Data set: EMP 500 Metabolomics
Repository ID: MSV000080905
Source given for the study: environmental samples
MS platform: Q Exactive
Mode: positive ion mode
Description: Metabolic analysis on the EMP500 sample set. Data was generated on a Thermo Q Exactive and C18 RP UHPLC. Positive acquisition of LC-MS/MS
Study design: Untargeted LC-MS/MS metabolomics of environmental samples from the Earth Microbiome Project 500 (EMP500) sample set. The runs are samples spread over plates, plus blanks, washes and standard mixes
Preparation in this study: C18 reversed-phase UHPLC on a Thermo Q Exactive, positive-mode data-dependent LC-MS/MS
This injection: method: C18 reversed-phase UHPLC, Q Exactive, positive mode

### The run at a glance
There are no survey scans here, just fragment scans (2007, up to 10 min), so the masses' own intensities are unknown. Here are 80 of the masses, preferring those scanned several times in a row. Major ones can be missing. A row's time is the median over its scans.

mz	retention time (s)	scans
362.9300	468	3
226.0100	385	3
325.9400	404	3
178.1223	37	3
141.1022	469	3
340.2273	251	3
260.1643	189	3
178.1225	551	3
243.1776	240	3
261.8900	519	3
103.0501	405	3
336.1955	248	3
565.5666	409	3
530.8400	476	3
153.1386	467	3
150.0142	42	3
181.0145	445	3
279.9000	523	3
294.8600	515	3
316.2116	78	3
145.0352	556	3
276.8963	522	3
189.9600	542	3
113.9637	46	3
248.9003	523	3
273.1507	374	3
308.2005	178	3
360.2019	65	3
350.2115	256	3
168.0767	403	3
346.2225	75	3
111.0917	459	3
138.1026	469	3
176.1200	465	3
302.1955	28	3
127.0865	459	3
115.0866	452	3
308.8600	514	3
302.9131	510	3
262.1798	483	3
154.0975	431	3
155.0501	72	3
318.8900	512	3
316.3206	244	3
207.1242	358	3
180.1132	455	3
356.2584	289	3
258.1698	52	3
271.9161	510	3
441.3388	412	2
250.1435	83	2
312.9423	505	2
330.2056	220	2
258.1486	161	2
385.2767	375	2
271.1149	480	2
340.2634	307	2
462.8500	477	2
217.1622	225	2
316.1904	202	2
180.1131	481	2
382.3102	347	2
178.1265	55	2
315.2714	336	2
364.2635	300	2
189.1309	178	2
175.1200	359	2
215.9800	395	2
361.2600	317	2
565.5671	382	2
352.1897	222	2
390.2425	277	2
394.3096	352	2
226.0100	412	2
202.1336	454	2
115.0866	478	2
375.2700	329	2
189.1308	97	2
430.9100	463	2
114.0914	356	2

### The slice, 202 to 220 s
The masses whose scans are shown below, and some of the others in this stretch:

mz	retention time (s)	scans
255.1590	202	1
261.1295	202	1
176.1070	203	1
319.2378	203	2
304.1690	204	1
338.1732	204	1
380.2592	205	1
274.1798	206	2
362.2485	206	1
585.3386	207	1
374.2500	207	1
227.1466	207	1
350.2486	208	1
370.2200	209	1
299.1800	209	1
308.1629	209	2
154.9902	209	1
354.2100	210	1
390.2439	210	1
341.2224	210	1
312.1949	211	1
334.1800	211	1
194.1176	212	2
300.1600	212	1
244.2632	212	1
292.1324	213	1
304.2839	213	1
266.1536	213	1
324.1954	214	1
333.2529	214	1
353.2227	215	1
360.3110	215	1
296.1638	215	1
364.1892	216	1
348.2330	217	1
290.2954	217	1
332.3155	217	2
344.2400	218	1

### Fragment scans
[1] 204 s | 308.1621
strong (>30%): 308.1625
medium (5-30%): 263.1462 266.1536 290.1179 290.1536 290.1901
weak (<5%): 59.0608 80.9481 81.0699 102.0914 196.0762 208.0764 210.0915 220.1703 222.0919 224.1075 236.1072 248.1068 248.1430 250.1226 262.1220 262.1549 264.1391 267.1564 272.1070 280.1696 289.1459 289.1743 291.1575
Best ion formula, uncertain: C18H23NNaO2+. Another ion of the same compound would help confirm this.

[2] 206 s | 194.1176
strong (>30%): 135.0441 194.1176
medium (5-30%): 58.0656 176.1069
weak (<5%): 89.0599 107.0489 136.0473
C11H16NO2+; most likely C11H16NO2 as [M]+. No structure assigned. Confidence 0.87.
Assigned peaks: 194.1176 = C11H16NO2+ precursor | 176.1069 = C11H14NO+ (loss of H2O) | 135.0441 = C8H7O2+ (loss of C3H9N) | 58.0656 = C3H8N+ (loss of C8H8O2)
Chance of each structure for C11H16NO2 [M]+: (4-carboxyphenyl)methyl-trimethylazanium, C[N+](C)(C)Cc1ccc(C(=O)O)cc1 57% | (3-carboxyphenyl)methyl-trimethylazanium, C[N+](C)(C)Cc1cccc(C(=O)O)c1 6% | other 37%

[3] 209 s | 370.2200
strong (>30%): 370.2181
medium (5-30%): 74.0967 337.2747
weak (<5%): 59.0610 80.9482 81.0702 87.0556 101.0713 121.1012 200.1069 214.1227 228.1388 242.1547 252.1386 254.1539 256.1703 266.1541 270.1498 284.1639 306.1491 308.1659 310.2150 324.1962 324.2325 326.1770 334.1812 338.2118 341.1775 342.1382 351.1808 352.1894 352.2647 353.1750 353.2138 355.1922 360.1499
Small ions: 121.1012 C9H13+, 101.0713 C4H9N2O+, 87.0556 C3H7N2O+, 81.0702 C6H9+, 74.0967 C4H12N+, 59.0610 C2H7N2+.

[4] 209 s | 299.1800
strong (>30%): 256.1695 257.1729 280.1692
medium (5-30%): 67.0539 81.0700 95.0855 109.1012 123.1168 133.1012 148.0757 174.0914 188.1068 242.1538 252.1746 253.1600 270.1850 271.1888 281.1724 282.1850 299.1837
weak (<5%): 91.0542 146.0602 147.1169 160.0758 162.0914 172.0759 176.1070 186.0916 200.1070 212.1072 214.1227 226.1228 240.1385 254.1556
Small ions: 133.1012 C10H13+, 123.1168 C9H15+, 109.1012 C8H13+, 95.0855 C7H11+, 81.0700 C6H9+, 67.0539 C5H7+.

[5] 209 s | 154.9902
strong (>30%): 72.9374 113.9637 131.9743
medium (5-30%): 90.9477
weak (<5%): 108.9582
Reads as inorganic or metal-containing ion. Confidence 0.80.

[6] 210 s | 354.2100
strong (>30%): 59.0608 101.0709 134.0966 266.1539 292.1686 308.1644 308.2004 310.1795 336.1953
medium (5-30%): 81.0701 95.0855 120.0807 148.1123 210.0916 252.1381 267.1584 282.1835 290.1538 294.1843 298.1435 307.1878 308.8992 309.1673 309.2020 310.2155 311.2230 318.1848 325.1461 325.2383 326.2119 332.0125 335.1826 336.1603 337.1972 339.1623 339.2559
Small ions: 148.1123 C10H14N+, 134.0966 C9H12N+, 120.0807 C8H10N+, 101.0709 C4H9N2O+, 95.0855 C7H11+, 81.0701 C6H9+, 59.0608 C2H7N2+. Commonly read as 120.0807 (phenylalanine immonium), though other structures fit.

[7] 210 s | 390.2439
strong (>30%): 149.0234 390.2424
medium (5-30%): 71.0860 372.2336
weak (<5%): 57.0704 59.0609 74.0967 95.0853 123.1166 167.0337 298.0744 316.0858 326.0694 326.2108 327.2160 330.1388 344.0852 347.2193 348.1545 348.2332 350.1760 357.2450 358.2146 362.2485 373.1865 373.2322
Losses from the precursor: H2O to 372.2336, CO to 362.2485. Small ions: 74.0967 C4H12N+, 71.0860 C5H11+, 57.0704 C4H9+. Candidate ion formulas, none certain: C18H36N3O4S+ 0.26.

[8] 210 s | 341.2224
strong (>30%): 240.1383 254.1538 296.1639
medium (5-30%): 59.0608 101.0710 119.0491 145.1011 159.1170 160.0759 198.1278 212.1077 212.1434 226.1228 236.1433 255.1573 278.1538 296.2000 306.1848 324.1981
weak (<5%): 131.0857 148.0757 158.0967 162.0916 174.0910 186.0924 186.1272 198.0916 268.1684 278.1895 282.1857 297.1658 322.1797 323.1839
Best ion formula, uncertain: C21H29N2O2+. Confidence 0.72.
Assigned peaks: 306.1848 = C21H24NO+ (loss of H2O + NH3) | 296.2000 = C20H26NO+ (loss of CH3NO) | 296.1639 = C19H22NO2+ (loss of C2H7N) | 278.1538 = C19H20NO+ | 254.1538 = C17H20NO+ (loss of C4H9NO) | 240.1383 = C16H18NO+ (loss of C5H11NO) | 236.1433 = C17H18N+ (loss of C4H11NO2) | 226.1228 = C15H16NO+ (loss of C6H13NO) | 212.1434 = C15H18N+ (loss of C6H11NO2) | 212.1077 = C14H14NO+ (loss of C7H15NO) | 198.1278 = C14H16N+ (loss of C7H13NO2) | 198.0916 = C13H12NO+ (loss of C8H17NO) | 174.0910 = C11H12NO+ (loss of C10H17NO) | 162.0916 = C10H12NO+ (loss of C11H17NO) | 160.0759 = C10H10NO+ (loss of C11H19NO) | 159.1170 = C12H15+ (loss of C9H14N2O2) | 158.0967 = C11H12N+ (loss of C10H17NO2) | 148.0757 = C9H10NO+ (loss of C12H19NO) | 145.1011 = C11H13+ (loss of C10H16N2O2) | 119.0491 = C8H7O+ | 101.0710 = C4H9N2O+ | 59.0608 = C2H7N2+

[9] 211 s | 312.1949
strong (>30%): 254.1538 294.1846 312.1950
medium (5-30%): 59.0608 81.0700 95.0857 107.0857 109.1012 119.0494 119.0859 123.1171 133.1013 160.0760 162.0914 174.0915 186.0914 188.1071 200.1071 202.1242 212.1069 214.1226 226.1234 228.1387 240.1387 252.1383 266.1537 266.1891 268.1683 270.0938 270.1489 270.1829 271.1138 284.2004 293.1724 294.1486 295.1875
Level 4: C20H26NO2+.
Assigned peaks: 312.1950 = C20H26NO2+ precursor | 294.1846 = C20H24NO+ (loss of H2O) | 284.2004 = C19H26NO+ (loss of CO) | 270.1489 = C17H20NO2+ (loss of C3H6) | 266.1537 = C18H20NO+ (loss of C2H6O) | 254.1538 = C17H20NO+ (loss of C3H6O) | 252.1383 = C17H18NO+ (loss of C3H8O) | 240.1387 = C16H18NO+ (loss of C4H8O) | 228.1387 = C15H18NO+ (loss of C5H8O) | 226.1234 = C15H16NO+ (loss of C5H10O) | 214.1226 = C14H16NO+ (loss of C6H10O) | 212.1069 = C14H14NO+ (loss of C6H12O) | 200.1071 = C13H14NO+ (loss of C7H12O) | 188.1071 = C12H14NO+ (loss of C8H12O) | 186.0914 = C12H12NO+ (loss of C8H14O) | 174.0915 = C11H12NO+ (loss of C9H14O) | 162.0914 = C10H12NO+ (loss of C10H14O) | 160.0760 = C10H10NO+ (loss of C10H16O) | 133.1013 = C10H13+ (loss of C10H13NO2) | 123.1171 = C9H15+ (loss of C11H11NO2) | 119.0859 = C9H11+ (loss of C11H15NO2) | 119.0494 = C8H7O+ (loss of C12H19NO) | 109.1012 = C8H13+ | 107.0857 = C8H11+ | 95.0857 = C7H11+ | 81.0700 = C6H9+

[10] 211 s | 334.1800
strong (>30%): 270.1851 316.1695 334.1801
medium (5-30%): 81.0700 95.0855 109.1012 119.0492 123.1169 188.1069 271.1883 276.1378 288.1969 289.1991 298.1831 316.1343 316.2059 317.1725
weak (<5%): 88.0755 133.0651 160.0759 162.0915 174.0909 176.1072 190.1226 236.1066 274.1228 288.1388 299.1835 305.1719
Best ion formula, uncertain: C22H24NO2+. Confidence 0.81.
Assigned peaks: 334.1801 = C22H24NO2+ precursor | 316.1695 = C22H22NO+ (loss of H2O) | 276.1378 = C19H18NO+ (loss of C3H6O) | 190.1226 = C12H16NO+ (loss of C10H8O) | 188.1069 = C12H14NO+ (loss of C10H10O) | 176.1072 = C11H14NO+ (loss of C11H10O) | 174.0909 = C11H12NO+ (loss of C11H12O) | 133.0651 = C9H9O+ | 123.1169 = C9H15+ | 119.0492 = C8H7O+ | 109.1012 = C8H13+ | 95.0855 = C7H11+ | 88.0755 = C4H10NO+ | 81.0700 = C6H9+

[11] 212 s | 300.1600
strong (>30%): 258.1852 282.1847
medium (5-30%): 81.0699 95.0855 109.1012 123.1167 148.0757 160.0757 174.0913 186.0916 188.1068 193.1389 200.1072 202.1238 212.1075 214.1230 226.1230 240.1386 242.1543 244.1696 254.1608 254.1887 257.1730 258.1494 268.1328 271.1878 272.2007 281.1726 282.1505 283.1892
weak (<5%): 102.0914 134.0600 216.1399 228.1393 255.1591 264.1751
Best ion formula, uncertain: C18H22NO3+.

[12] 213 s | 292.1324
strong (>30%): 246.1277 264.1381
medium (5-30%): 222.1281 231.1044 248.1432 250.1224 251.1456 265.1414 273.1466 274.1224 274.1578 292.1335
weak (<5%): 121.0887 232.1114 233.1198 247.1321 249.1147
Reads as metal adduct ion. Confidence 0.55.

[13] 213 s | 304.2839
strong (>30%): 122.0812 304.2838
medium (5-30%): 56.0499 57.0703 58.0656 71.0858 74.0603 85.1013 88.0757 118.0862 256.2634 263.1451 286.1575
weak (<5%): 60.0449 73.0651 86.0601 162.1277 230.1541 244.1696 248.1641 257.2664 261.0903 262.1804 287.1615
C17H38NO3+; most likely C17H37NO3 as [M+H]+. No structure assigned. Confidence 0.81.
Assigned peaks: 304.2838 = C17H38NO3+ precursor | 256.2634 = C16H34NO+ (loss of CH4O2) | 122.0812 = C4H12NO3+ (loss of C13H26) | 118.0862 = C5H12NO2+ (loss of C12H26O) | 88.0757 = C4H10NO+ | 86.0601 = C4H8NO+ | 85.1013 = C6H13+ | 74.0603 = C3H8NO+ | 73.0651 = C4H9O+ | 71.0858 = C5H11+ | 58.0656 = C3H8N+ | 57.0703 = C4H9+ | 56.0499 = C3H6N+
Chance of each structure for C17H37NO3 [M+H]+: N,N-bis(2-hydroxyethyl)tridecan-1-amine oxide, CCCCCCCCCCCCC[N+]([O-])(CCO)CCO 49% | other 51%

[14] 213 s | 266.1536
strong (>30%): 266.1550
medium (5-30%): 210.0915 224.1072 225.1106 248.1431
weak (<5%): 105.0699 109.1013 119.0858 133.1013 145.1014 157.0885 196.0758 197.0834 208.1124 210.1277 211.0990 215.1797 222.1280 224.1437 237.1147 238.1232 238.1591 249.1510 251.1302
The ion is C18H20NO+. Confidence 0.99.
Assigned peaks: 266.1550 = C18H20NO+ precursor | 251.1302 = C17H17NO+• | 248.1431 = C18H18N+ (loss of H2O) | 238.1591 = C17H20N+ (loss of CO) | 238.1232 = C16H16NO+ (loss of C2H4) | 224.1072 = C15H14NO+ (loss of C3H6) | 222.1280 = C16H16N+ (loss of C2H4O) | 211.0990 = C14H13NO+• | 210.0915 = C14H12NO+ (loss of C4H8) | 196.0758 = C13H10NO+ (loss of C5H10) | 119.0858 = C9H11+ (loss of C9H9NO) | 105.0699 = C8H9+ (loss of C10H11NO)

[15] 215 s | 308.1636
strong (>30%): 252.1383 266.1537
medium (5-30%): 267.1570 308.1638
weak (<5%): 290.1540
Losses from the precursor: C2H2O to 266.1537. Candidate ion formulas, none certain: C20H22NO2+ 0.82; C12H26N3O4S+ 0.12. The first would be C20H21NO2 as [M+H]+. If C20H22NO2+: assigned product ions: 290.1540 C20H20NO+, 266.1537 C18H20NO+, 252.1383 C17H18NO+.

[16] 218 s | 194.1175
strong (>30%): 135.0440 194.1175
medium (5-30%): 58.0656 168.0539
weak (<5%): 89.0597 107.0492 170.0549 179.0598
C11H16NO2+; most likely C11H16NO2 as [M]+. No structure assigned. Confidence 0.86.
Assigned peaks: 194.1175 = C11H16NO2+ precursor | 135.0440 = C8H7O2+ (loss of C3H9N) | 58.0656 = C3H8N+ (loss of C8H8O2)
Chance of each structure for C11H16NO2 [M]+: (4-carboxyphenyl)methyl-trimethylazanium, C[N+](C)(C)Cc1ccc(C(=O)O)cc1 57% | (3-carboxyphenyl)methyl-trimethylazanium, C[N+](C)(C)Cc1cccc(C(=O)O)c1 6% | other 37%

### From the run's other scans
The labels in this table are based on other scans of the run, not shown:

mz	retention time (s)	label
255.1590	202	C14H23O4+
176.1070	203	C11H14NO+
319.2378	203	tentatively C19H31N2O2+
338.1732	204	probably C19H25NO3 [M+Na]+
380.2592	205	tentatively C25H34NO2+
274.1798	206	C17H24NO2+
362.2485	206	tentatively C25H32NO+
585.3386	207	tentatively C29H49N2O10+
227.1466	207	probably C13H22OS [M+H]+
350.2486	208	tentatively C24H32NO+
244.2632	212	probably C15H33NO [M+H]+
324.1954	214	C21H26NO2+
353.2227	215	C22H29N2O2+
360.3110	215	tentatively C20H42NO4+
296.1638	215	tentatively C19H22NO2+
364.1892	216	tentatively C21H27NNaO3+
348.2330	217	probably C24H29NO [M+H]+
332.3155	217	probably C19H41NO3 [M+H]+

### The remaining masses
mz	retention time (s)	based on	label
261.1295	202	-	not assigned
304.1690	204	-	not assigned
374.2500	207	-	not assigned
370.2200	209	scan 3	not assigned
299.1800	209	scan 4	not assigned
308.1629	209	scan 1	tentatively C18H23NNaO2+
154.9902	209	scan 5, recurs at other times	probably an inorganic or metal-containing ion (perhaps background, or a peak's tail)
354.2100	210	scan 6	not assigned
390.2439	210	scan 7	not assigned
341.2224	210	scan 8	tentatively C21H29N2O2+
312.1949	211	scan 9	C20H26NO2+
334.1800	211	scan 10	tentatively C22H24NO2+
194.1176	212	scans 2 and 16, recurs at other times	probably C11H16NO2 [M]+ (perhaps background, or a peak's tail)
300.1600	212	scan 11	tentatively C18H22NO3+
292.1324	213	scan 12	probably a metal adduct ion
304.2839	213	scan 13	probably C17H37NO3 [M+H]+
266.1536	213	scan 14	C18H20NO+
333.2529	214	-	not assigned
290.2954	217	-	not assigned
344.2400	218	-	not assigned